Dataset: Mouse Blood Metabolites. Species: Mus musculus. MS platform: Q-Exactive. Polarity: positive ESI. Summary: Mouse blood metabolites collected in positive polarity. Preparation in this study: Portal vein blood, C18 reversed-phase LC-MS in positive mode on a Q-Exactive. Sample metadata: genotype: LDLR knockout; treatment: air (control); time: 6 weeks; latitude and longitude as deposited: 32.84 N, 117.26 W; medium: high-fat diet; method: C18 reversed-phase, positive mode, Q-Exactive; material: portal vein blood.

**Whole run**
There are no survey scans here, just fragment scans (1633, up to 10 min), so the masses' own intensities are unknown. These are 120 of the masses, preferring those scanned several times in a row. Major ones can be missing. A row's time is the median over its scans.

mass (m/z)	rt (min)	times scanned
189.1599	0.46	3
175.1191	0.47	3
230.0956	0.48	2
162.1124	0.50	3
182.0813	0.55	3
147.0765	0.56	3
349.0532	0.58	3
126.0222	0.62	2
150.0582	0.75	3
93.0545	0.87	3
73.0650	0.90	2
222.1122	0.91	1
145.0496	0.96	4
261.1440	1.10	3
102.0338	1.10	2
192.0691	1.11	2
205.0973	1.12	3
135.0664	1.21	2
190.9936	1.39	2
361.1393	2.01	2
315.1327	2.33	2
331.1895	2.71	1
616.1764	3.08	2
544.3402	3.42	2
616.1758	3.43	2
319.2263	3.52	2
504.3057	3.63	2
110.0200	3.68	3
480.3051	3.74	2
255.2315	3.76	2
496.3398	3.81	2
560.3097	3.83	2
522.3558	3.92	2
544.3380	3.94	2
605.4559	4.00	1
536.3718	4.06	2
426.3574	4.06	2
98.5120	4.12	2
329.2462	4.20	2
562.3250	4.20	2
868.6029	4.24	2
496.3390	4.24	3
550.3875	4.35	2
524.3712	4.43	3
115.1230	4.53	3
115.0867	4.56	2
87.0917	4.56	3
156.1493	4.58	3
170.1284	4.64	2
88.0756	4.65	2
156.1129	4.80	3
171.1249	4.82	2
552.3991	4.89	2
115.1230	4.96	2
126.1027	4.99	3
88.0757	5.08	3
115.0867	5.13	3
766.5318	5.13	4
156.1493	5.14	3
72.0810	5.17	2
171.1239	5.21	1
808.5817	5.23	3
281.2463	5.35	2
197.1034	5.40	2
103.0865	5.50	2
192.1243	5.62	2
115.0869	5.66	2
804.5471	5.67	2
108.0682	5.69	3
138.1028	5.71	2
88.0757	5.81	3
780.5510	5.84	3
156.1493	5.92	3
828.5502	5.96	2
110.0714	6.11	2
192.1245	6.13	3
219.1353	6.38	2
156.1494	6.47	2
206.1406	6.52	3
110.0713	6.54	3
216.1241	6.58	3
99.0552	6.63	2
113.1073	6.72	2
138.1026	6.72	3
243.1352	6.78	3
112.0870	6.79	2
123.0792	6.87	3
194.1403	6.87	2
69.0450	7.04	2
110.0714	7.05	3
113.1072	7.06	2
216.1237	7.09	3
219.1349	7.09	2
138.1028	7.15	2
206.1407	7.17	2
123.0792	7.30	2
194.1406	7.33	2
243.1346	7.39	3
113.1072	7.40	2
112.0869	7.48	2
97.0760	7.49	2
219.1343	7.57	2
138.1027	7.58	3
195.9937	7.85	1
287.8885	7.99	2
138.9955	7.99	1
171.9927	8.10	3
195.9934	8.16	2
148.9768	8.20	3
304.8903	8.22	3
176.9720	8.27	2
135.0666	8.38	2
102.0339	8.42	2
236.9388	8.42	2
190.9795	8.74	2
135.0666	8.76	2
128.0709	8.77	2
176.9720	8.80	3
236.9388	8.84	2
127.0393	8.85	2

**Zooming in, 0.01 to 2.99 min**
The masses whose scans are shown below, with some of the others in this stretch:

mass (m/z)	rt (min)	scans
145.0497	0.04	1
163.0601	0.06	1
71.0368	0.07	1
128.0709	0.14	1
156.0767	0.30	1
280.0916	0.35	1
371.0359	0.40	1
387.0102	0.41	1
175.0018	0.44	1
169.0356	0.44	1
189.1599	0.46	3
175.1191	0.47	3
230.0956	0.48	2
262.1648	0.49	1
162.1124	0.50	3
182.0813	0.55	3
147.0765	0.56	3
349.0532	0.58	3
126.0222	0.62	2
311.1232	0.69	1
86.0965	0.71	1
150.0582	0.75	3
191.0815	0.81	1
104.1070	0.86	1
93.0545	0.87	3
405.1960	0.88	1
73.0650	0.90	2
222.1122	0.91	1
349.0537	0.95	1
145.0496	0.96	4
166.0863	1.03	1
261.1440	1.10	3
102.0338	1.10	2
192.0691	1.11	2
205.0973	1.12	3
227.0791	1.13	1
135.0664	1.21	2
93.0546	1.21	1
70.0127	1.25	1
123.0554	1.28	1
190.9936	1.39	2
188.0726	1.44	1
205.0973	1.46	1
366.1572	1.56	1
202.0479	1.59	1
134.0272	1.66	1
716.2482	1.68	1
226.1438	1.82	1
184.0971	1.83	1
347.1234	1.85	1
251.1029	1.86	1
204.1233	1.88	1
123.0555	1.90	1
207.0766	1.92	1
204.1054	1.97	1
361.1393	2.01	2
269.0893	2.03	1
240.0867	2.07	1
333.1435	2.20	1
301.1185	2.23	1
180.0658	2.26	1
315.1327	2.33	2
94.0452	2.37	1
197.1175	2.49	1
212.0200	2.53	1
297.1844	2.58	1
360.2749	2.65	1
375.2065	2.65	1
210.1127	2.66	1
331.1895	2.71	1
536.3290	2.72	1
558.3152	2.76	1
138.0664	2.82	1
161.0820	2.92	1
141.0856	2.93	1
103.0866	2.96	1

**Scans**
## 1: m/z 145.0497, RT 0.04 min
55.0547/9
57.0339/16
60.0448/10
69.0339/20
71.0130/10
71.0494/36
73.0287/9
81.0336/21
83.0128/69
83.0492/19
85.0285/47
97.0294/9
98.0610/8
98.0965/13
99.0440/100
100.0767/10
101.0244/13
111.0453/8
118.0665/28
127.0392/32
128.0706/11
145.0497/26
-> Ion formula C6H9O4+; adduct and structure open.
Peaks:
- 145.0497 precursor
- 127.0392 C6H7O3+ (loss of H2O)
- 101.0244 C4H5O3+ (loss of C2H4O)
- 99.0440 C5H7O2+ (loss of CH2O2)
- 97.0294 C5H5O2+ (loss of CH4O2)
- 85.0285 C4H5O2+ (loss of C2H4O2)
- 83.0492 C5H7O+ (loss of CH2O3)
- 83.0128 C4H3O2+ (loss of C2H6O2)
- 81.0336 C5H5O+ (loss of CH2O2 + H2O)
- 73.0287 C3H5O2+ (loss of C3H4O2)
- 71.0494 C4H7O+ (loss of C2H2O3)
- 71.0130 C3H3O2+ (loss of C3H6O2)
- 69.0339 C4H5O+ (loss of C2H4O3)
- 57.0339 C3H5O+ (loss of C3H4O3)
- 55.0547 C4H7+ (loss of C2H2O4)

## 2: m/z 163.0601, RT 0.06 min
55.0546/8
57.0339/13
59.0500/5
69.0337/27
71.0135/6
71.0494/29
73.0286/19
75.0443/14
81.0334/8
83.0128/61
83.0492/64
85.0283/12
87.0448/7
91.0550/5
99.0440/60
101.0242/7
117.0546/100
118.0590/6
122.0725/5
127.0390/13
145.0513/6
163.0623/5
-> Ion formula C6H11O5+; adduct and structure open.
Peaks:
- 127.0390 C6H7O3+ (loss of 2 H2O)
- 117.0546 C5H9O3+ (loss of CH2O2)
- 101.0242 C4H5O3+ (loss of C2H6O2)
- 99.0440 C5H7O2+ (loss of CH2O2 + H2O)
- 87.0448 C4H7O2+ (loss of C2H4O3)
- 85.0283 C4H5O2+ (loss of C2H6O3)
- 83.0492 C5H7O+ (loss of CH4O4)
- 83.0128 C4H3O2+
- 81.0334 C5H5O+
- 75.0443 C3H7O2+ (loss of C3H4O3)
- 73.0286 C3H5O2+ (loss of C3H6O3)
- 71.0494 C4H7O+ (loss of C2H4O4)
- 71.0135 C3H3O2+ (loss of C3H8O3)
- 69.0337 C4H5O+ (loss of C2H6O4)
- 59.0500 C3H7O+ (loss of C3H4O4)
- 57.0339 C3H5O+ (loss of C3H6O4)
- 55.0546 C4H7+ (loss of C2H4O5)

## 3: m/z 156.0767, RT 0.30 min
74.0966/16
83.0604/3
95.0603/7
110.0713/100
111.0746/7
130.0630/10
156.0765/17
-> C6H9N3O2, seen as [M+H]+; assigned to histidine, NC(Cc1c[nH]cn1)C(=O)O.
Chance of each structure for C6H9N3O2 [M+H]+:
- histidine, NC(Cc1c[nH]cn1)C(=O)O, p=0.90
- something else, p=0.10
Peaks:
- 156.0765 precursor
- 110.0713 C5H8N3+ histidine immonium
- 95.0603 C5H7N2+ (loss of CH3NO2)

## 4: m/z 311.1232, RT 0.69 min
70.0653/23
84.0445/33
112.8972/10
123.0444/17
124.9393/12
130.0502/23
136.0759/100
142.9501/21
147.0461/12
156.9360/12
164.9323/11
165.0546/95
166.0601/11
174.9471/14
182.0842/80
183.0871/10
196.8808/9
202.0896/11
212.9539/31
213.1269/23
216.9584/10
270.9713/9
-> C14H18N2O6, seen as [M+H]+; assigned to Glutamyltyrosine, NC(CCC(=O)NC(Cc1ccc(O)cc1)C(=O)O)C(=O)O. Class: Carboxylic acids and derivatives.
Chance of each structure for C14H18N2O6 [M+H]+:
- Glutamyltyrosine, NC(CCC(=O)NC(Cc1ccc(O)cc1)C(=O)O)C(=O)O, p=0.92
- something else, p=0.08
Peaks:
- 182.0842 C12H10N2+•
- 165.0546 C9H9O3+ from *C(Cc1ccc(O)cc1)C(=O)O
- 136.0759 C8H10NO+ tyrosine immonium
- 130.0502 C5H8NO3+ from *C(=O)CCC(N)C(=O)O
- 123.0444 C7H7O2+ (loss of C7H12N2O4)
- 84.0445 C4H6NO+
- 70.0653 C4H8N+

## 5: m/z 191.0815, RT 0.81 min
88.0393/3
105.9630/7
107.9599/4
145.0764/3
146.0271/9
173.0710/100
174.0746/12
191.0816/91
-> C10H11N2O2+; most likely C10H10N2O2 as [M+H]+. No structure assigned.
Chance of each structure for C10H10N2O2 [M+H]+:
- Procodazole, O=C(O)CCc1nc2ccccc2[nH]1, p=0.25
- 2-[(1S)-1-hydroxyethyl]-1H-quinazolin-4-one, CC(O)c1nc(O)c2ccccc2n1, p=0.03
- something else, p=0.72
Peaks:
- 191.0816 precursor
- 173.0710 C10H9N2O+ (loss of H2O)

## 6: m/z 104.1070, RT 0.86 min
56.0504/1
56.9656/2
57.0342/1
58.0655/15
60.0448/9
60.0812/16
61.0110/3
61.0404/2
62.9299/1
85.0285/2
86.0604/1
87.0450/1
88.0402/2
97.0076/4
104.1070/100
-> C5H14NO, seen as [M]+; assigned to Choline, C[N+](C)(C)CCO. Class: Organonitrogen compounds.
Chance of each structure for C5H14NO [M]+:
- Choline, C[N+](C)(C)CCO, p=0.93
- something else, p=0.07
Peaks:
- 104.1070 precursor
- 60.0812 C3H10N+ protonated trimethylamine
- 60.0448 C2H6NO+ (loss of C3H8)
- 58.0655 C3H8N+ dimethyliminium
- 56.0504 C3H6N+

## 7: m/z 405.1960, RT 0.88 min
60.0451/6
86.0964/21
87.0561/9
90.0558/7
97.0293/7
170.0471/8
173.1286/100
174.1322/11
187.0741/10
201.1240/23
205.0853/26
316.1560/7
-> C16H29N4O8+; most likely C16H28N4O8 as [M+H]+. No structure assigned.
Chance of each structure for C16H28N4O8 [M+H]+:
- CC(C)CC(NC(=O)C(N)CO)C(=O)NC(CC(=O)O)C(=O)NC(C)C(=O)O (in silico), p=0.17
- something else, p=0.83
Peaks:
- 205.0853 C12H13O3+
- 201.1240 C9H17N2O3+
- 173.1286 C8H17N2O2+
- 97.0293 C5H5O2+
- 90.0558 C3H8NO2+
- 87.0561 C3H7N2O+
- 86.0964 C5H12N+
- 60.0451 C2H6NO+

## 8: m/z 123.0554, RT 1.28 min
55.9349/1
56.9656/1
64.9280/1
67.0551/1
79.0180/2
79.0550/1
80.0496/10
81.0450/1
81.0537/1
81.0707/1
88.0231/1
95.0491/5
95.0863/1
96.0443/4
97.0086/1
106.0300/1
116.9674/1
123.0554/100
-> C6H7N2O+; most likely C6H6N2O as [M+H]+. No structure assigned.
Chance of each structure for C6H6N2O [M+H]+:
- Nicotinamide, NC(=O)c1cccnc1, p=0.36
- something else, p=0.64
Peaks:
- 123.0554 precursor
- 106.0300 C6H4NO+ (loss of NH3)
- 96.0443 C5H6NO+ (loss of HCN)
- 81.0450 C4H5N2+ (loss of C2H2O)
- 80.0496 C5H6N+ (loss of HNCO)
- 79.0180 C5H3O+ (loss of CH4N2)
- 67.0551 C5H7+ (loss of CN2O)

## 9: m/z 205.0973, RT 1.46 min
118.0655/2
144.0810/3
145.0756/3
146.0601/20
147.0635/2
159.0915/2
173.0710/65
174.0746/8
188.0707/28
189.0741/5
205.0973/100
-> C11H13N2O2+; most likely C11H12N2O2 as [M+H]+. No structure assigned.
Peaks:
- 205.0973 precursor
- 188.0707 C11H10NO2+ (loss of NH3)
- 173.0710 C10H9N2O+ (loss of CH4O)
- 146.0601 C9H8NO+ (loss of C2H5NO)
- 145.0756 C9H9N2+ (loss of C2H4O2)
- 144.0810 C10H10N+ (loss of CH3NO2)

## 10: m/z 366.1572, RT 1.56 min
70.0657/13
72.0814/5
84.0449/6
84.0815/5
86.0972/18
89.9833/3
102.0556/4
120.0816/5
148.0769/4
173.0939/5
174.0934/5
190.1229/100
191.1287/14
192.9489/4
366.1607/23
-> Formula only (level 4): C16H20FN5O4, [M+H]+.
Peaks:
- 366.1607 precursor
- 174.0934 C8H13FNO2+ (loss of C8H8N4O2)
- 86.0972 C5H12N+
- 84.0815 C5H10N+
- 84.0449 C4H6NO+
- 72.0814 C4H10N+
- 70.0657 C4H8N+

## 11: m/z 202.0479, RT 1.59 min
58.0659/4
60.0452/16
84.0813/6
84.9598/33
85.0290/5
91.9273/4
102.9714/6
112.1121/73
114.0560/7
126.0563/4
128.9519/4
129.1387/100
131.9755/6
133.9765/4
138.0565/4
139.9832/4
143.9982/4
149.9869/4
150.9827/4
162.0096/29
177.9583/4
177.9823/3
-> Small ions: 114.0560 C5H8NO2+, 85.0290 C4H5O2+, 60.0452 C2H6NO+. No formula scored well. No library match.

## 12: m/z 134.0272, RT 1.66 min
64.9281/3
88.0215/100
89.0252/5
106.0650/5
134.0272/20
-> Ion formula C4H8NO2S+; adduct and structure open. May be an in-source fragment.
Peaks:
- 134.0272 precursor
- 88.0215 C3H6NS+ (loss of CH2O2)

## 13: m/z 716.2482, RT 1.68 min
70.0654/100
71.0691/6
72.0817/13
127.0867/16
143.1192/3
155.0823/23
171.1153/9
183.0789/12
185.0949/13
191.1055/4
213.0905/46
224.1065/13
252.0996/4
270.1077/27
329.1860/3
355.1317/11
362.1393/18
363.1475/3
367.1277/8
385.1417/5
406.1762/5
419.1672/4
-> C28H42N7O13S+; most likely C28H41N7O13S as [M+H]+. No structure assigned.
Chance of each structure for C28H41N7O13S [M+H]+:
- CSCCC(NC(=O)C(CC(=O)O)NC(=O)C1CCCN1C(=O)CNC(=O)C(CC(=O)O)NC(=O)C(C)NC(=O)C1CCC(=O)N1)C(=O)O (in silico), p=0.14
- something else, p=0.86
Peaks:
- 183.0789 C5H15N2O3S+
- 155.0823 C7H11N2O2+
- 127.0867 C6H11N2O+
- 72.0817 C4H10N+
- 70.0654 C4H8N+

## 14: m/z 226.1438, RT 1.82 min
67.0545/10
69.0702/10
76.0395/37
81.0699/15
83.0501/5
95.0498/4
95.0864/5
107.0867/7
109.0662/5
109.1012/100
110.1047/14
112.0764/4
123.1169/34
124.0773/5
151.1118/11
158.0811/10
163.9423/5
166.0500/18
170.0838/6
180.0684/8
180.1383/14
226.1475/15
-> Ion formula C12H20NO3+; adduct and structure open.
Peaks:
- 180.1383 C11H18NO+ (loss of CH2O2)
- 158.0811 C7H12NO3+ (loss of C5H8)
- 151.1118 C10H15O+ (loss of C2H5NO2)
- 123.1169 C9H15+ (loss of C3H5NO3)
- 109.1012 C8H13+ (loss of C4H7NO3)
- 107.0867 C8H11+ (loss of C4H9NO3)
- 95.0864 C7H11+ (loss of C5H9NO3)
- 83.0501 C5H7O+ (loss of C7H13NO2)
- 81.0699 C6H9+ (loss of C6H11NO3)
- 76.0395 C2H6NO2+ (loss of C10H14O)
- 69.0702 C5H9+ (loss of C7H11NO3)
- 67.0545 C5H7+ (loss of C7H13NO3)

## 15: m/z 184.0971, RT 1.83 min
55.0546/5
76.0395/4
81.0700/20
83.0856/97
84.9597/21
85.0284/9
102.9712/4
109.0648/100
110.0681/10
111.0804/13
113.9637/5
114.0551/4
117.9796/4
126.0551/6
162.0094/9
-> Ion formula C9H14NO3+; adduct and structure open.
Peaks:
- 126.0551 C6H8NO2+ (loss of C3H6O)
- 114.0551 C5H8NO2+ (loss of C4H6O)
- 111.0804 C7H11O+ (loss of C2H3NO2)
- 109.0648 C7H9O+ (loss of C2H5NO2)
- 85.0284 C4H5O2+ (loss of C5H9NO)
- 83.0856 C6H11+ (loss of C3H3NO3)
- 81.0700 C6H9+ (loss of C3H5NO3)
- 55.0546 C4H7+ (loss of C5H7NO3)

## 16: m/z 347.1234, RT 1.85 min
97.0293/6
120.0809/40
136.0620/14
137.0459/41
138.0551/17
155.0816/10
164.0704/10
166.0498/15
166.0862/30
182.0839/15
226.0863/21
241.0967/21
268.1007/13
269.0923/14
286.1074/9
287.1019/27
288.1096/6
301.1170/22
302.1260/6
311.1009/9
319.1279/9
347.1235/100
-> Ion formula probably C17H19N2O6+.
Chance of each structure for C17H18N2O6 [M+H]+:
- Miraxanthin V, O=C(O)C1=CC(=CC=NCCc2ccc(O)c(O)c2)CC(C(=O)O)N1, p=0.18
- O=Cc1cc(CCC(=O)O)c(Cc2[nH]c(C=O)cc2CCC(=O)O)[nH]1, p=0.05
- O=C(O)C(Cc1ccccc1)NC(=O)C1C(=CCO)OC2CC(=O)N21 (in silico), p=0.04
- something else, p=0.73
Peaks:
- 347.1235 precursor
- 319.1279 C16H19N2O5+ (loss of CO)
- 311.1009 C17H15N2O4+ (loss of 2 H2O)
- 302.1260 C16H18N2O4+•
- 301.1170 C16H17N2O4+ (loss of CH2O2)
- 288.1096 C15H16N2O4+•
- 287.1019 C15H15N2O4+ (loss of C2H4O2)
- 286.1074 C16H16NO4+ (loss of CH3NO2)
- 269.0923 C15H13N2O3+ (loss of C2H6O3)
- 241.0967 C14H13N2O2+ (loss of C3H6O4)
- 226.0863 C14H12NO2+ (loss of C3H7NO4)
- 182.0839 C12H10N2+•
- 166.0862 C9H12NO2+ (loss of C8H7NO4)
- 166.0498 C8H8NO3+ (loss of C9H11NO3)
- 164.0704 C9H10NO2+ (loss of C8H9NO4)
- 155.0816 C7H11N2O2+ (loss of C10H8O4)
- 138.0551 C7H8NO2+
- 137.0459 C7H7NO2+•
- 136.0620 C7H8N2O+•
- 120.0809 C8H10N+
- 97.0293 C5H5O2+

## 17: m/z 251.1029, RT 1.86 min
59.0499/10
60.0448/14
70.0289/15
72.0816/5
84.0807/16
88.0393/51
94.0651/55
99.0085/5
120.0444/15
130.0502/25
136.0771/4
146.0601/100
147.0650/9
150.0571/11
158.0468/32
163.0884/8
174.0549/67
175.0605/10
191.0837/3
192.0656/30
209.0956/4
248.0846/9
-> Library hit: C(C(=O)c1ccccc1N)C(NC(C)=O)C(=O)O; C12H14N2O4; [M+H]+.
Peaks:
- 192.0656 C10H10NO3+ from *C(CC(=O)c1ccccc1N)C(=O)O
- 174.0549 C10H8NO2+ (loss of C2H7NO2)
- 158.0468 C9H6N2O+•
- 146.0601 C9H8NO+ (loss of C3H7NO3)
- 130.0502 C5H8NO3+ from *CC(NC(C)=O)C(=O)O
- 120.0444 C7H6NO+ from *C(=O)c1ccccc1N
- 99.0085 C4H3O3+ (loss of C8H12N2O)
- 94.0651 C6H8N+ from *c1ccccc1N
- 88.0393 C3H6NO2+ (loss of C9H9NO2)
- 70.0289 C3H4NO+ (loss of C9H11NO3)
- 60.0448 C2H6NO+ (loss of C10H9NO3)

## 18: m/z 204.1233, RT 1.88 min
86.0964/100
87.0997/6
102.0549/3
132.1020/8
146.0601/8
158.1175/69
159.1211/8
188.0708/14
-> Ion formula C9H18NO4+; adduct and structure open.
Peaks:
- 158.1175 C8H16NO2+ (loss of CH2O2)
- 132.1020 C6H14NO2+ (loss of C3H4O2)
- 86.0964 C5H12N+ (loss of C4H6O4)

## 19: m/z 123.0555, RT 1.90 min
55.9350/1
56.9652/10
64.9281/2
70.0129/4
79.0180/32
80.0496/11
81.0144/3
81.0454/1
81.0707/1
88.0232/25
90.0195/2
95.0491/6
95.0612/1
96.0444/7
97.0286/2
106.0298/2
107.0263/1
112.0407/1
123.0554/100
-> C6H7N2O+; most likely C6H6N2O as [M+H]+. No structure assigned. Class: Pyridines and derivatives.
Chance of each structure for C6H6N2O [M+H]+:
- Nicotinamide, NC(=O)c1cccnc1, p=0.35
- something else, p=0.65
Peaks:
- 123.0554 precursor
- 106.0298 C6H4NO+ (loss of NH3)
- 96.0444 C5H6NO+ (loss of HCN)
- 80.0496 C5H6N+ (loss of HNCO)
- 79.0180 C5H3O+ (loss of CH4N2)

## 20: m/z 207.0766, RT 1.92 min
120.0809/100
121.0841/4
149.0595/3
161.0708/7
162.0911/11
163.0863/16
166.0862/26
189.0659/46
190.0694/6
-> Ion formula C10H11N2O3+; adduct and structure open.
Peaks:
- 189.0659 C10H9N2O2+ (loss of H2O)
- 163.0863 C9H11N2O+ (loss of CO2)
- 161.0708 C9H9N2O+ (loss of CH2O2)
- 120.0809 C8H10N+ (loss of C2HNO3)

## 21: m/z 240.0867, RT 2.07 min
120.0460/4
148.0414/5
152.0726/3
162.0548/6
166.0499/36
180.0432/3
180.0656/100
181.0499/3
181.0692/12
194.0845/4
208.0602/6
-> Ion formula C11H14NO5+; adduct and structure open.
Peaks:
- 208.0602 C10H10NO4+ (loss of CH4O)
- 180.0656 C9H10NO3+ (loss of C2H4O2)
- 166.0499 C8H8NO3+ (loss of C3H6O2)
- 162.0548 C9H8NO2+ (loss of C2H6O3)

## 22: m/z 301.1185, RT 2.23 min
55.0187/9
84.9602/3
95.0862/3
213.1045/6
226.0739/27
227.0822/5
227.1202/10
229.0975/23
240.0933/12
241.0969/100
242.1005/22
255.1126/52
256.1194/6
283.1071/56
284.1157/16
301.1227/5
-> C16H17N2O4+; most likely C16H16N2O4 as [M+H]+. No structure assigned.
Chance of each structure for C16H16N2O4 [M+H]+:
- C=CC1=C(C)C(=CC2=NC(=O)C(CCC(=O)O)=C2C)NC1=O, p=0.16
- something else, p=0.84
Peaks:
- 284.1157 C16H16N2O3+•
- 283.1071 C16H15N2O3+ (loss of H2O)
- 255.1126 C15H15N2O2+ (loss of CH2O2)
- 241.0969 C14H13N2O2+ (loss of C2H4O2)
- 229.0975 C13H13N2O2+ (loss of C3H4O2)
- 227.0822 C13H11N2O2+ (loss of C3H6O2)
- 226.0739 C13H10N2O2+•
- 55.0187 C3H3O+

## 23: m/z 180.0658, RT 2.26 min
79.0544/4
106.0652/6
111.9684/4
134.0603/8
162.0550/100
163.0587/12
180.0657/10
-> C9H10NO3+; most likely C9H9NO3 as [M+H]+. No structure assigned.
Peaks:
- 180.0657 precursor
- 162.0550 C9H8NO2+ (loss of H2O)
- 134.0603 C8H8NO+ (loss of CH2O2)
- 106.0652 C7H8N+ (loss of C2H2O3)
- 79.0544 C6H7+ (loss of C3H3NO3)

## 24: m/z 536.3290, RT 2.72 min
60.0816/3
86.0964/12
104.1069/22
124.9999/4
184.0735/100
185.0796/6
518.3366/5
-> Tentatively the lipid LPC 18:2;O (C26H50NO8P, [M+H]+).
Peaks:
- 184.0735 C5H15NO4P+
- 124.9999 C2H6O4P+
- 104.1069 C5H14NO+
- 86.0964 C5H12N+

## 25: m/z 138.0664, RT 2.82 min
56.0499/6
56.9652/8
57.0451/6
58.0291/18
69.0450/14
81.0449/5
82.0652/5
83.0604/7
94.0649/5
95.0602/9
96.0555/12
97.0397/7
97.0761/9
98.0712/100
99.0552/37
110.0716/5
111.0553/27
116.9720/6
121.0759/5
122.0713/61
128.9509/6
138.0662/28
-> Ion formula probably C6H8N3O+.
Peaks:
- 138.0662 precursor
- 111.0553 C5H7N2O+ (loss of HCN)
- 110.0716 C5H8N3+ (loss of CO)
- 99.0552 C4H7N2O+ (loss of C2HN)
- 97.0397 C4H5N2O+ (loss of C2H3N)
- 96.0555 C4H6N3+ (loss of C2H2O)
- 95.0602 C5H7N2+ (loss of HNCO)
- 83.0604 C4H7N2+ (loss of C2HNO)
- 82.0652 C5H8N+ (loss of CN2O)
- 81.0449 C4H5N2+ (loss of C2H3NO)
- 69.0450 C3H5N2+ (loss of C3H3NO)
- 58.0291 C2H4NO+ (loss of C4H4N2)
- 57.0451 C2H5N2+ (loss of C4H3NO)
- 56.0499 C3H6N+ (loss of C3H2N2O)

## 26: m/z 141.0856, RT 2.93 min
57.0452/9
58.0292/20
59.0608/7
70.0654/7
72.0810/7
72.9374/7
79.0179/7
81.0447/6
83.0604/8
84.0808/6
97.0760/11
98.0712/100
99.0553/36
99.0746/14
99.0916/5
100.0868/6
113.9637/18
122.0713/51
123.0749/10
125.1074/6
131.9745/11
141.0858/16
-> Small ions: 72.0810 C4H10N+. No formula scored well. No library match.

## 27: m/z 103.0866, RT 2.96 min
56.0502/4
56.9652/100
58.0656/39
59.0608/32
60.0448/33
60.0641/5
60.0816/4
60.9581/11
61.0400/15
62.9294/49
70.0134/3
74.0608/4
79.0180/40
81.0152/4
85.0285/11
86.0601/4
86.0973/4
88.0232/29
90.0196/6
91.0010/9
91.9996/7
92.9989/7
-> Ion formula C4H11N2O+; adduct and structure open. This scan alone may not settle the call. Much of the strong signal is not assigned to this ion.

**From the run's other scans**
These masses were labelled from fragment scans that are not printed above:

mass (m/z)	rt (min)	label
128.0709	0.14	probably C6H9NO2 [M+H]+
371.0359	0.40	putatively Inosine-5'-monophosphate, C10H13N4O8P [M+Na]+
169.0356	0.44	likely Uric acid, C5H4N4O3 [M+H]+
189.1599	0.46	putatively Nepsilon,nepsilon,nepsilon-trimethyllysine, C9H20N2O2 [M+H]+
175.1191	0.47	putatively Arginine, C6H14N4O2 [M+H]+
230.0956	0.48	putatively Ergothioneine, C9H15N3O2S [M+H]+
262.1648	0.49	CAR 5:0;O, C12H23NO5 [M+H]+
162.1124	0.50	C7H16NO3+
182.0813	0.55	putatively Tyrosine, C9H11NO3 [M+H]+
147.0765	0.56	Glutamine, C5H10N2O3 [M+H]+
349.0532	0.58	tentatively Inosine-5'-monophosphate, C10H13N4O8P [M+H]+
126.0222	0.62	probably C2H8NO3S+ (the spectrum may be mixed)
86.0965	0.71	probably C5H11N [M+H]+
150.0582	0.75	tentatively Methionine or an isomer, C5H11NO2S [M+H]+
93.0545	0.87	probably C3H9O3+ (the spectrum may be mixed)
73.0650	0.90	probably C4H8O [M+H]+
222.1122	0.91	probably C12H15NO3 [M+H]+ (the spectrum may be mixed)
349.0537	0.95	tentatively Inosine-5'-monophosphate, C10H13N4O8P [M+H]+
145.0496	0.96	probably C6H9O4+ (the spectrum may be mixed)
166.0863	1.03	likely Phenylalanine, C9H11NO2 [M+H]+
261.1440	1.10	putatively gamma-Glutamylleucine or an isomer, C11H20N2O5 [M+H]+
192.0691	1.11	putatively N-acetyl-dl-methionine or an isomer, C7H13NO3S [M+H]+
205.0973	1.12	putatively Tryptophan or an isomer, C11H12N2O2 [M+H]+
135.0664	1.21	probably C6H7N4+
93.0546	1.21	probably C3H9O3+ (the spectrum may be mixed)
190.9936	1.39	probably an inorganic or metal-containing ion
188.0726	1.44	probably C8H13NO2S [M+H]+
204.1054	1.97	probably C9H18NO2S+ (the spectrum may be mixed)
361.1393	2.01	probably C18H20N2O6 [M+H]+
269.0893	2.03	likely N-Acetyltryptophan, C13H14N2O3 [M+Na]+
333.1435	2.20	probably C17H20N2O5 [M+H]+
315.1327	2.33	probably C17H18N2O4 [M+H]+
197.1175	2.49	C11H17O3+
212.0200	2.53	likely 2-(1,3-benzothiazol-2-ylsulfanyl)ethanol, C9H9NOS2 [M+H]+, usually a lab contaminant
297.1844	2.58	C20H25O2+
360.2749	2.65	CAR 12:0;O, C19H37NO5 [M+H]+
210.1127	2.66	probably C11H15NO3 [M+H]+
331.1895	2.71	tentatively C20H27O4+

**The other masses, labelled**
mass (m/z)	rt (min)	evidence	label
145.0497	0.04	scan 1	C6H9O4+
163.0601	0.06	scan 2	C6H11O5+
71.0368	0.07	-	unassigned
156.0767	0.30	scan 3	histidine, C6H9N3O2 [M+H]+
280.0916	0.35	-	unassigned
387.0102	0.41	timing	probably [M+K]+ of the molecule that gives 371.0359 (putatively Inosine-5'-monophosphate)
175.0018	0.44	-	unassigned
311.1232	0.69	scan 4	Glutamyltyrosine, C14H18N2O6 [M+H]+
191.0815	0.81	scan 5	probably C10H10N2O2 [M+H]+
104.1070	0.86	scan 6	Choline, C5H14NO [M]+
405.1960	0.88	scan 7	probably C16H28N4O8 [M+H]+
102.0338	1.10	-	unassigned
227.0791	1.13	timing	probably [M+Na]+ of the molecule that gives 205.0973 (putatively Tryptophan or an isomer)
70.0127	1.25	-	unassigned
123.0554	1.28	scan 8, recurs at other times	probably C6H6N2O [M+H]+ (perhaps background, or a peak's tail)
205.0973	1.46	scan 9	probably C11H12N2O2 [M+H]+
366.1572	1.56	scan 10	probably C16H20FN5O4 [M+H]+
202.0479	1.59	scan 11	unassigned
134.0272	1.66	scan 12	probably C4H8NO2S+
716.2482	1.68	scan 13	probably C28H41N7O13S [M+H]+
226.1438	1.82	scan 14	C12H20NO3+
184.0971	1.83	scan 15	C9H14NO3+
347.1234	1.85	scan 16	tentatively C17H19N2O6+
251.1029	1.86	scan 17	putatively CC(=O)NC(CC(=O)c1ccccc1N)C(=O)O, C12H14N2O4 [M+H]+
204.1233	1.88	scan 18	C9H18NO4+
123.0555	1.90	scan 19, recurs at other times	probably C6H6N2O [M+H]+ (perhaps background, or a peak's tail)
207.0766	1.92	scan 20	C10H11N2O3+
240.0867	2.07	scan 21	C11H14NO5+
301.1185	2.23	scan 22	probably C16H16N2O4 [M+H]+
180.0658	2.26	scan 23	probably C9H9NO3 [M+H]+
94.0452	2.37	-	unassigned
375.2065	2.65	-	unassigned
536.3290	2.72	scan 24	tentatively LPC 18:2;O, C26H50NO8P [M+H]+
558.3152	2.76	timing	probably [M+Na]+ of the molecule that gives 536.3290 (tentatively LPC 18:2;O)
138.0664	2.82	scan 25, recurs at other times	tentatively C6H8N3O+ (perhaps background, or a peak's tail)
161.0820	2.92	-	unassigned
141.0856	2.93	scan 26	unassigned
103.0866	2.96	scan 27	probably C4H11N2O+ (the spectrum may be mixed)

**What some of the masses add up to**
- At 0.40 min, 2 masses probably come from one molecule, putatively Inosine-5'-monophosphate (C10H13N4O8P): 371.0359 [M+Na]+ and 387.0102 [M+K]+.
- At 1.12 min, 2 masses probably come from one molecule, putatively Tryptophan or an isomer (C11H12N2O2): 205.0973 [M+H]+ and 227.0791 [M+Na]+.
- At 2.72 min, 2 masses probably come from one molecule, tentatively LPC 18:2;O (C26H50NO8P): 536.3290 [M+H]+ and 558.3152 [M+Na]+.